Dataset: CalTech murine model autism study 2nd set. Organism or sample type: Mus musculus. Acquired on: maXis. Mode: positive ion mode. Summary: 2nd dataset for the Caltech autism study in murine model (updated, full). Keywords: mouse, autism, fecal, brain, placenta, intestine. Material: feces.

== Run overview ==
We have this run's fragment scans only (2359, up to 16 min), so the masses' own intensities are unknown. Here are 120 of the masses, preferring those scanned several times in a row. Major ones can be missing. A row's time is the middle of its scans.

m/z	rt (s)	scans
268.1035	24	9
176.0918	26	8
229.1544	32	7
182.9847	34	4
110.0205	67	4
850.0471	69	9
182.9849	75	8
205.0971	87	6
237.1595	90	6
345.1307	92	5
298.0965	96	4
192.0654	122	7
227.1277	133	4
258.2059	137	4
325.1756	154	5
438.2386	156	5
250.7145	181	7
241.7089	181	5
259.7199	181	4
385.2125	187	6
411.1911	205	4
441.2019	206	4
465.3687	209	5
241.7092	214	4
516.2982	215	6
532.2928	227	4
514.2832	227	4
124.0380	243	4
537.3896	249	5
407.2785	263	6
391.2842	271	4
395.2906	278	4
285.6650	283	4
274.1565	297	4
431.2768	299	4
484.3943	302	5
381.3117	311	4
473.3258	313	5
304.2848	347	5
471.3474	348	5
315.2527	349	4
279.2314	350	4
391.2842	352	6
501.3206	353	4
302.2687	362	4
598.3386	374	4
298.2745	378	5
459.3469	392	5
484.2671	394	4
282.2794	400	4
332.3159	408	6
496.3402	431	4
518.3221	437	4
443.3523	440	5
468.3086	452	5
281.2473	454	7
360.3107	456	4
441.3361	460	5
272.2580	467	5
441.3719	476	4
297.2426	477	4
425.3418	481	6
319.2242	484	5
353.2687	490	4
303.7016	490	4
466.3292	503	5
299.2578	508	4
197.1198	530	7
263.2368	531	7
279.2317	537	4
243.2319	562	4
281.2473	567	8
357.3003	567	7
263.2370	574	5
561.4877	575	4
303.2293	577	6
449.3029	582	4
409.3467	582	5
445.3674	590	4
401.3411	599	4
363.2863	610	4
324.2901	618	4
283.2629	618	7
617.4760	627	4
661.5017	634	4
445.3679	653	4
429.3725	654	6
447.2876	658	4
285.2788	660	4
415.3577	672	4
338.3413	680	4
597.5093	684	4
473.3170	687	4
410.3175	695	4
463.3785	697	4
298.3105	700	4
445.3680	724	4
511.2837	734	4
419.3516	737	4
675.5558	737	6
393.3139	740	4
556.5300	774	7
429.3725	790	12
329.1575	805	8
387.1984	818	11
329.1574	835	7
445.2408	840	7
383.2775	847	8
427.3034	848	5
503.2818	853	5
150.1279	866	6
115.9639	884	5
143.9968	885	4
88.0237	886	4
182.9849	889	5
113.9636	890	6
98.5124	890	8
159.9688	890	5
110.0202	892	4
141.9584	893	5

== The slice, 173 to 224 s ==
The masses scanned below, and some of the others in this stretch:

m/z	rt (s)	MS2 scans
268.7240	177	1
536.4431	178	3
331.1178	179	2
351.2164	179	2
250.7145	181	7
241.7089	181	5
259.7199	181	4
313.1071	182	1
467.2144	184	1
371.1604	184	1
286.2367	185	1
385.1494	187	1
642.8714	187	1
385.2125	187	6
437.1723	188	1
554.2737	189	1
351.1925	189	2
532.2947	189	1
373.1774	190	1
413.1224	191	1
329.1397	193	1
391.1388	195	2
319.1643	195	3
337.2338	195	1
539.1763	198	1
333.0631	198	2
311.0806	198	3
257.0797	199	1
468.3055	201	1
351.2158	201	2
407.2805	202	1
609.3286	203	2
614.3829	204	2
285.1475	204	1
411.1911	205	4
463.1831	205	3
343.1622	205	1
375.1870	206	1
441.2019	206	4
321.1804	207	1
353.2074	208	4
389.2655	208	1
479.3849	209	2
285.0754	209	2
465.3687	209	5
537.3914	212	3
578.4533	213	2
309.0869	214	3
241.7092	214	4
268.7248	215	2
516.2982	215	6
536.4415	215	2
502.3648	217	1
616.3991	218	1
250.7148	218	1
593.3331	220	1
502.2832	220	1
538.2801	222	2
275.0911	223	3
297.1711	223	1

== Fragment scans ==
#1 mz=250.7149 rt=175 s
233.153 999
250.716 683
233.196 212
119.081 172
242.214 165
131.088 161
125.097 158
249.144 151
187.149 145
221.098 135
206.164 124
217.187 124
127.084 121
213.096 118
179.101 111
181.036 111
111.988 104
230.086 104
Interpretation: Not annotated.

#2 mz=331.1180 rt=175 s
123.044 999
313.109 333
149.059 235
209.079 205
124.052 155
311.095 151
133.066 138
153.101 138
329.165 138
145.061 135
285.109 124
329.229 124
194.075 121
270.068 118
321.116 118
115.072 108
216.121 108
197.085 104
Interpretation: Ion formula probably C18H19O6+.

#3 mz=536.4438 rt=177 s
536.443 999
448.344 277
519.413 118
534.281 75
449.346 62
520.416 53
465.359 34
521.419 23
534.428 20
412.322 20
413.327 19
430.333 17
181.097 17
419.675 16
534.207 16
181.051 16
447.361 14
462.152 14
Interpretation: Ion formula probably C31H58N3O4+. A better scan would help confirm this.

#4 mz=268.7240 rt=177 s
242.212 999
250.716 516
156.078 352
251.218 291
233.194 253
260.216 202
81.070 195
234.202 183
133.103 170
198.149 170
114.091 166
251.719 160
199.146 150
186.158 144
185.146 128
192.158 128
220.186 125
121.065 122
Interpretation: Unknown.

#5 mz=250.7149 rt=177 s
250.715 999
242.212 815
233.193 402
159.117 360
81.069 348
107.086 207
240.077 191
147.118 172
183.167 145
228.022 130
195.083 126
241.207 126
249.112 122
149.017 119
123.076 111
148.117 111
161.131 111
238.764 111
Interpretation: Not annotated.

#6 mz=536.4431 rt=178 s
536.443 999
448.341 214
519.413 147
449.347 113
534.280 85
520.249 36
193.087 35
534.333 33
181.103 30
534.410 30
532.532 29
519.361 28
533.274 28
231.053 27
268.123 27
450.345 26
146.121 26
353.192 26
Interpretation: Ion formula probably C31H58N3O4+.

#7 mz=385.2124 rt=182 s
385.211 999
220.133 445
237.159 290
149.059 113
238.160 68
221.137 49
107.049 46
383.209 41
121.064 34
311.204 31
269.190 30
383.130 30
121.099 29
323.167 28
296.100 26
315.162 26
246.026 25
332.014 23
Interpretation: Assigned ions: 237.159 C13H21N2O2+, 220.133 C13H18NO2+, 149.059 C9H9O2+. Composition C22H29N2O4+; not identified further. Estimated probability 0.99.

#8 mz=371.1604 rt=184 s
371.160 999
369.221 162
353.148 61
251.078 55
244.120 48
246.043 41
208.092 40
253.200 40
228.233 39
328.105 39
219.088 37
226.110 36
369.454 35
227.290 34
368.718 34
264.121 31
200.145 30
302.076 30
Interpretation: Ion formula probably C20H23N2O5+.

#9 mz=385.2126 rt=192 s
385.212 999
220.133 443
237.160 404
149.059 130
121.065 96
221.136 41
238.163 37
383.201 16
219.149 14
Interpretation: Composition C22H29N2O4+; not identified further. Estimated probability 0.99.

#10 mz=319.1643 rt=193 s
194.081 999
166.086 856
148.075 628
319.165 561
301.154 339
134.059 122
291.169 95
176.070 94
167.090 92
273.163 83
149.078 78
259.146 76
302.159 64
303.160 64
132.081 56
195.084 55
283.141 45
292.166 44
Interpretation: C17H23N2O4+; most likely C17H22N2O4 as [M+H]+. No structure assigned. Estimated probability 0.94.

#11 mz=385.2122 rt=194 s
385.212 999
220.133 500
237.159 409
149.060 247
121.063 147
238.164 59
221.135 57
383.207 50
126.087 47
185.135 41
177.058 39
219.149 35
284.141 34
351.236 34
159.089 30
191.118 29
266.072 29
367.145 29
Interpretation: Peaks explained: 220.133 C13H18NO2+, 219.149 C13H19N2O+, 191.118 C11H15N2O+, 149.060 C9H9O2+. Composition C22H29N2O4+; not identified further. Estimated probability 0.99.

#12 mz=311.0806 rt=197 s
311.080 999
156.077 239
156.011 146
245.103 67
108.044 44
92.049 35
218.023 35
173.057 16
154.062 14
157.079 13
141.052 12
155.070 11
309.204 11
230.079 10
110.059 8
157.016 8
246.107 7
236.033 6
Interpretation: Peaks explained: 245.103 C12H13N4O2+, 156.077 C6H10N3O2+, 156.011 C6H6NO2S+. Sulfadimethoxine, C12H14N4O4S, [M+H]+, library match (level 2). SMILES COc1cc(NS(=O)(=O)c2ccc(N)cc2)nc(OC)n1 Alternative with the same formula: Sulfadoxine (COc1ncnc(NS(=O)(=O)c2ccc(N)cc2)c1OC). Belongs to Benzene and substituted derivatives.

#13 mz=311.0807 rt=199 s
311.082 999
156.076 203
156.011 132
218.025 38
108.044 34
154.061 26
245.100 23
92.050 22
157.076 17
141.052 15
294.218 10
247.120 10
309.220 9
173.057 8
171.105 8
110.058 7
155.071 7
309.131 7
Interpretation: Fragment formulas: 247.120 C12H15N4O2+, 156.076 C6H10N3O2+, 156.011 C6H6NO2S+, 154.061 C6H8N3O2+, 108.044 C6H6NO+, 92.050 C6H6N+. [M+H]+ of C12H14N4O4S. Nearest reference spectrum Sulfadimethoxine, COc1cc(NS(=O)(=O)c2ccc(N)cc2)nc(OC)n1; the fit is partial, so an isomer is as likely. The spectrum does not separate it from Sulfadoxine (COc1ncnc(NS(=O)(=O)c2ccc(N)cc2)c1OC). Compound class: Benzenoids / Benzene and substituted derivatives.

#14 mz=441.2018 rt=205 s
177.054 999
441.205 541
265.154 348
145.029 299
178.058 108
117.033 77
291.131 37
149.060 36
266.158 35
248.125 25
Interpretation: Neutral losses: C10H8O3 (a feruloyl unit) to 265.154. Characteristic ions: 177.054 feruloyl acylium. Neutral formula C24H28N2O6 ([M+H]+); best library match Diferuloyl putrescine, SMILES C(=O)(C=Cc1ccc(O)c(OC)c1)NCCCCNC(=O)C=Cc1ccc(O)c(OC)c1. Class: Phenols.

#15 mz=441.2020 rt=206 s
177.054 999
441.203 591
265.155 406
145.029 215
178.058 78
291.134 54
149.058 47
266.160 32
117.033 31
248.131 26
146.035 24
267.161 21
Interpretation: Assigned ions: 265.155 C14H21N2O3+, 177.054 C10H9O3+, 145.029 C9H5O2+. [M+H]+ of Diferuloyl putrescine (C24H28N2O6); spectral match. C(=Cc1ccc(O)c(OC)c1)C(=O)NCCCCNC(=O)C=Cc1ccc(O)c(OC)c1. (Phenols)

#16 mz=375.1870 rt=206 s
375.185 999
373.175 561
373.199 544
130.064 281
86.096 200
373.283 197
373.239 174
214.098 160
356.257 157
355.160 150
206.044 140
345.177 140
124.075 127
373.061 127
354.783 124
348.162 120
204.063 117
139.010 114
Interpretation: Mass differences fit CH2O to 345.177. Fragments with one fitting formula: 130.064 C9H8N+, 86.096 C5H12N+.

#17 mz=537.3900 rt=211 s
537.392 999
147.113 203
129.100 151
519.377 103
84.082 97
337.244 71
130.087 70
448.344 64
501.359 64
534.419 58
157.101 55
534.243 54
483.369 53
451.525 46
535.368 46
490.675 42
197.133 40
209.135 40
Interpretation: Fragments: 519.377 C30H51N2O5+, 483.369 C28H51O6+, 197.133 C15H17+, 157.101 C12H13+, 147.113 C6H15N2O2+, 130.087 C6H12NO2+. Composition C30H53N2O6+; not identified further.

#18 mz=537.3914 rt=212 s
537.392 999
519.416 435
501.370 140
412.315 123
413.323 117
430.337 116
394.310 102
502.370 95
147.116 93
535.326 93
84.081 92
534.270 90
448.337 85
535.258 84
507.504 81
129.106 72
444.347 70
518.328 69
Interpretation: Mass differences fit 2 H2O to 501.370. Ion formula probably C30H53N2O6+. A better scan would help confirm this.

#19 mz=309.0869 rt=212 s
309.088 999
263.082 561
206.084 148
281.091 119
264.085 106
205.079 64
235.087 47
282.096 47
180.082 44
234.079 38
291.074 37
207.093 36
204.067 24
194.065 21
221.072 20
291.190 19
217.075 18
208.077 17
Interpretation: Mass differences fit CO to 281.091, CH2O2 to 263.082. Fragment formulas: 281.091 C16H13N2O3+, 263.082 C16H11N2O2+, 235.087 C15H11N2O+, 180.082 C13H10N+. Tentatively Flazin, O=C(O)c1cc2c([nH]c3ccccc32)c(-c2ccc(CO)o2)n1 or a related isomer (C17H12N2O4, [M+H]+). Estimated probability 0.52. Likely class: Harmala alkaloids.
Possible structures for C17H12N2O4 [M+H]+ (probability):
  Flazin, O=C(O)c1cc2c([nH]c3ccccc32)c(-c2ccc(CO)o2)n1: 0.47
  none of these: 0.53

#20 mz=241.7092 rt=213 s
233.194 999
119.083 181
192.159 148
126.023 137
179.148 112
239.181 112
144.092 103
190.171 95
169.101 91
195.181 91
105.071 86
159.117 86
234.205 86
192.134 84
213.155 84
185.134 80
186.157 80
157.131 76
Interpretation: No confident match or formula.

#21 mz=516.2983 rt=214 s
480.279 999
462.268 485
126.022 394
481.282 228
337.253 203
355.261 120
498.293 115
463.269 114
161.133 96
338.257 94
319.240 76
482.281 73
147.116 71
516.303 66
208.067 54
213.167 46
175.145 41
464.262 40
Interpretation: Mass differences fit 2 H2O to 480.279, 3 H2O to 462.268. C26H46NO7S+; most likely C26H45NO7S as [M+H]+. No structure assigned. Estimated probability 0.74. Likely class: Steroids and steroid derivatives. A better scan would help confirm this.

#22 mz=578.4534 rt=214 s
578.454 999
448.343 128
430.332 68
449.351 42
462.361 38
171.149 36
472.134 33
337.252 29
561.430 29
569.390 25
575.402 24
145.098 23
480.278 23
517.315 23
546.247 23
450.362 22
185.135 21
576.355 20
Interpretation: Ion formula probably C33H60N3O5+. A better scan would help confirm this.

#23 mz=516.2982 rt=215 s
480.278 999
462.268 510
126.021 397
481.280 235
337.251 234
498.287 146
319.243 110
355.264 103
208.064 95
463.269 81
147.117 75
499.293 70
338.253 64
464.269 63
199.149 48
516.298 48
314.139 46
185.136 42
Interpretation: Assigned product ions: 480.278 C26H42NO5S+, 462.268 C26H40NO4S+, 126.021 C2H8NO3S+. [M+H]+ of C26H45NO7S: taurohyocholic acid, CC(CCC(=O)NCCS(=O)(=O)O)C1CCC2C3C(O)C(O)C4CC(O)CCC4(C)C3CCC12C, or an isomer much like it. Estimated probability 0.94. Likely class: Steroids and steroid derivatives.
Possible structures for C26H45NO7S [M+H]+ (probability):
  taurohyocholic acid, CC(CCC(=O)NCCS(=O)(=O)O)C1CCC2C3C(O)C(O)C4CC(O)CCC4(C)C3CCC12C: 0.30
  CC(CCC(=O)NCCS(=O)(=O)O)C1CCC2C3CC(O)C4CC(O)CCC4(C)C3CC(O)C12C: 0.07
  CC(CCC(=O)NCCS(=O)(=O)O)C1CCC2C3(O)CCC4CC(O)CCC4(C)C3CC(O)C12C: 0.05
  none of these: 0.58

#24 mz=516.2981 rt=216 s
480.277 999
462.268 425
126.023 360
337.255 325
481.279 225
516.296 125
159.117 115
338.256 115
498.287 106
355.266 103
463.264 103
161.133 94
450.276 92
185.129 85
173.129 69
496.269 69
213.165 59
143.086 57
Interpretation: [M+H]+ of C26H45NO7S: taurohyocholic acid, CC(CCC(=O)NCCS(=O)(=O)O)C1CCC2C3C(O)C(O)C4CC(O)CCC4(C)C3CCC12C, or an isomer much like it. Estimated probability 0.91. Likely class: Steroids and steroid derivatives.
Possible structures for C26H45NO7S [M+H]+ (probability):
  taurohyocholic acid, CC(CCC(=O)NCCS(=O)(=O)O)C1CCC2C3C(O)C(O)C4CC(O)CCC4(C)C3CCC12C: 0.30
  CC(CCC(=O)NCCS(=O)(=O)O)C1CCC2C3CC(O)C4CC(O)CCC4(C)C3CC(O)C12C: 0.07
  CC(CCC(=O)NCCS(=O)(=O)O)C1CCC2C3(O)CCC4CC(O)CCC4(C)C3CC(O)C12C: 0.05
  none of these: 0.58

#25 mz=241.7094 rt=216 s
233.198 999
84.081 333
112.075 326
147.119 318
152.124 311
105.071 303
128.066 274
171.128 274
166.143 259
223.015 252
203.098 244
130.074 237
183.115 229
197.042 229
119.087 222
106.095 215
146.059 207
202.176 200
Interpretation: No confident match or formula.

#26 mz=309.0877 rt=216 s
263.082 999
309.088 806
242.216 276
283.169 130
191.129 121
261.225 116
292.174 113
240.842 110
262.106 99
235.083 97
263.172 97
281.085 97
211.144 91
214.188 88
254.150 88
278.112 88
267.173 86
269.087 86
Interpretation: Mass differences fit CH2O2 to 263.082. C17H13N2O4+; most likely C17H12N2O4 as [M+H]+. No structure assigned. A better scan would help confirm this. Estimated probability 0.80.
Possible structures for C17H12N2O4 [M+H]+ (probability):
  Flazin, O=C(O)c1cc2c([nH]c3ccccc32)c(-c2ccc(CO)o2)n1: 0.35
  Chaetominedione, O=c1[nH]c(O)c2cc3ccccc3nc2c1-c1ccc(CO)o1: 0.06
  none of these: 0.59

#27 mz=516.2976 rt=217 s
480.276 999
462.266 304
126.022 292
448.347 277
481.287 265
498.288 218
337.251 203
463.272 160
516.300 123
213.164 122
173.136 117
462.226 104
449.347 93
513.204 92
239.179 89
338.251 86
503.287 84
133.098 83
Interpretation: Mass differences fit H2O to 498.288, 2 H2O to 480.276, 3 H2O to 462.266. Assigned ions: 498.288 C26H44NO6S+, 480.276 C26H42NO5S+, 463.272 C23H43O7S+, 462.266 C26H40NO4S+, 213.164 C16H21+, 126.022 C2H8NO3S+. C26H46NO7S+; most likely C26H45NO7S as [M+H]+. No structure assigned. Estimated probability 0.87. Likely class: Steroids and steroid derivatives.
Possible structures for C26H45NO7S [M+H]+ (probability):
  taurohyocholic acid, CC(CCC(=O)NCCS(=O)(=O)O)C1CCC2C3C(O)C(O)C4CC(O)CCC4(C)C3CCC12C: 0.08
  Taurocholic acid, CC(CCC(=O)NCCS(=O)(=O)O)C1CCC2C3C(O)CC4CC(O)CCC4(C)C3CC(O)C12C: 0.05
  CC(CCC(=O)NCCS(=O)(=O)O)C1CCC2C3(O)CCC4CC(O)CCC4(C)C3CC(O)C12C: 0.04
  none of these: 0.83

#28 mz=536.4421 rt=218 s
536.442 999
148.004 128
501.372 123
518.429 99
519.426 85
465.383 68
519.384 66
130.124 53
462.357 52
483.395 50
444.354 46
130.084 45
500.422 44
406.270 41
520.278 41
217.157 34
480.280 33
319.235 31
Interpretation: Mass differences fit 2 H2O to 500.422. Fragment formulas: 465.383 C31H49N2O+, 130.124 C7H16NO+. Ion formula probably C31H58N3O4+.

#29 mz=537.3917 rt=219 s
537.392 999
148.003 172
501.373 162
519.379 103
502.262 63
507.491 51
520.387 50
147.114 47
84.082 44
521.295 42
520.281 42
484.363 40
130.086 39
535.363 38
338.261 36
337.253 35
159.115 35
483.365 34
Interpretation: Composition C30H53N2O6+; not identified further. A better scan would help confirm this.

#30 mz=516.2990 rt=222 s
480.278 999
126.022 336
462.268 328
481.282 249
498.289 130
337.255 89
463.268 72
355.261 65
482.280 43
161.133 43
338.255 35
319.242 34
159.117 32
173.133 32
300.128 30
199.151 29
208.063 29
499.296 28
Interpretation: The precursor loses H4O2 (two waters) to 480.278. C26H45NO7S, seen as [M+H]+. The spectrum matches taurohyocholic acid, CC(CCC(=O)NCCS(=O)(=O)O)C1CCC2C3C(O)C(O)C4CC(O)CCC4(C)C3CCC12C (MSI level 2). Compound class: Lipids and lipid-like molecules / Steroids and steroid derivatives.

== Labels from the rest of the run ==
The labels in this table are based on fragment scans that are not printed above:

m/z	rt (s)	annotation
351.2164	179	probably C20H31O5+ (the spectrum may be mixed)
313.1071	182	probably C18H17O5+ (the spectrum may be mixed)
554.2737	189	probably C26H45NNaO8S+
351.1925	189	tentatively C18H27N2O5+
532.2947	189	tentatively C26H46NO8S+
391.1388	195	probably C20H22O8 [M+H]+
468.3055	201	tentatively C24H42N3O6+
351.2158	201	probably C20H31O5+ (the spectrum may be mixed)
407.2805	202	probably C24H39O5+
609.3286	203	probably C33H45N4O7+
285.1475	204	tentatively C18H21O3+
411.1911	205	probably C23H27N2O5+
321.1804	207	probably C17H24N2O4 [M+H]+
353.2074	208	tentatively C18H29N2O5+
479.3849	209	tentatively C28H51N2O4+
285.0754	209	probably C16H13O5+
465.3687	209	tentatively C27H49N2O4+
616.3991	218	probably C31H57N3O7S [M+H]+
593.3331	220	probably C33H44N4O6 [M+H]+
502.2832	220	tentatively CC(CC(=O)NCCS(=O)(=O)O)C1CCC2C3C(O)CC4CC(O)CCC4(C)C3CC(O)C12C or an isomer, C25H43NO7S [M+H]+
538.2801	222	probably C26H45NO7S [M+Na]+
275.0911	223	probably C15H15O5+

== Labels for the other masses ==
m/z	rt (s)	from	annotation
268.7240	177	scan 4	unassigned
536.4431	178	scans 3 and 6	tentatively C31H58N3O4+
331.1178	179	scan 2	tentatively C18H19O6+
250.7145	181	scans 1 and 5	unassigned
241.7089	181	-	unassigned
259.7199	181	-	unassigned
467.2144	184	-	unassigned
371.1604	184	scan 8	tentatively C20H23N2O5+
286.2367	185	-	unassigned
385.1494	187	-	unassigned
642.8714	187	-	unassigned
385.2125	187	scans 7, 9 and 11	C22H29N2O4+
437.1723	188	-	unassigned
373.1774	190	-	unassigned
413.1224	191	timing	probably [M+Na]+ of the molecule that gives 391.1388 (C20H22O8)
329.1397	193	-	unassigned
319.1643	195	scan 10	probably C17H22N2O4 [M+H]+
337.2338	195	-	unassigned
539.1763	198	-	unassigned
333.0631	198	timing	probably [M+Na]+ of the molecule that gives 311.0806 (putatively Sulfadimethoxine or an isomer), often an added standard
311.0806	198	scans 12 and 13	putatively Sulfadimethoxine or an isomer, C12H14N4O4S [M+H]+, often an added standard
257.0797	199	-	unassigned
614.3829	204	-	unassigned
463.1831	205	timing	probably [M+Na]+ of the molecule that gives 441.2019 (putatively Diferuloyl putrescine)
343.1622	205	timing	probably [M+Na]+ of the molecule that gives 321.1804 (C17H24N2O4)
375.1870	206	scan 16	unassigned
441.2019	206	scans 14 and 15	putatively Diferuloyl putrescine, C24H28N2O6 [M+H]+
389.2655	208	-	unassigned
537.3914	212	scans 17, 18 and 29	probably C30H53N2O6+
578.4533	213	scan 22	tentatively C33H60N3O5+
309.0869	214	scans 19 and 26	tentatively Flazin or an isomer, C17H12N2O4 [M+H]+
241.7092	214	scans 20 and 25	unassigned
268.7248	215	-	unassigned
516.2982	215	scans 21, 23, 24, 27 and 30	taurohyocholic acid or an isomer, C26H45NO7S [M+H]+
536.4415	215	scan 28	tentatively C31H58N3O4+
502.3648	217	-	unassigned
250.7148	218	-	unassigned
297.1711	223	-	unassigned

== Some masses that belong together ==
- At 195 s, 2 masses probably come from one molecule, C20H22O8: 391.1388 [M+H]+ and 413.1224 [M+Na]+.
- At 198 s, 2 masses probably come from one molecule, putatively Sulfadimethoxine or an isomer (C12H14N4O4S), often an added standard: 311.0806 [M+H]+ and 333.0631 [M+Na]+.
- At 206 s, 2 masses probably come from one molecule, putatively Diferuloyl putrescine (C24H28N2O6): 441.2019 [M+H]+ and 463.1831 [M+Na]+.
- At 207 s, 2 masses probably come from one molecule, C17H24N2O4: 321.1804 [M+H]+ and 343.1622 [M+Na]+.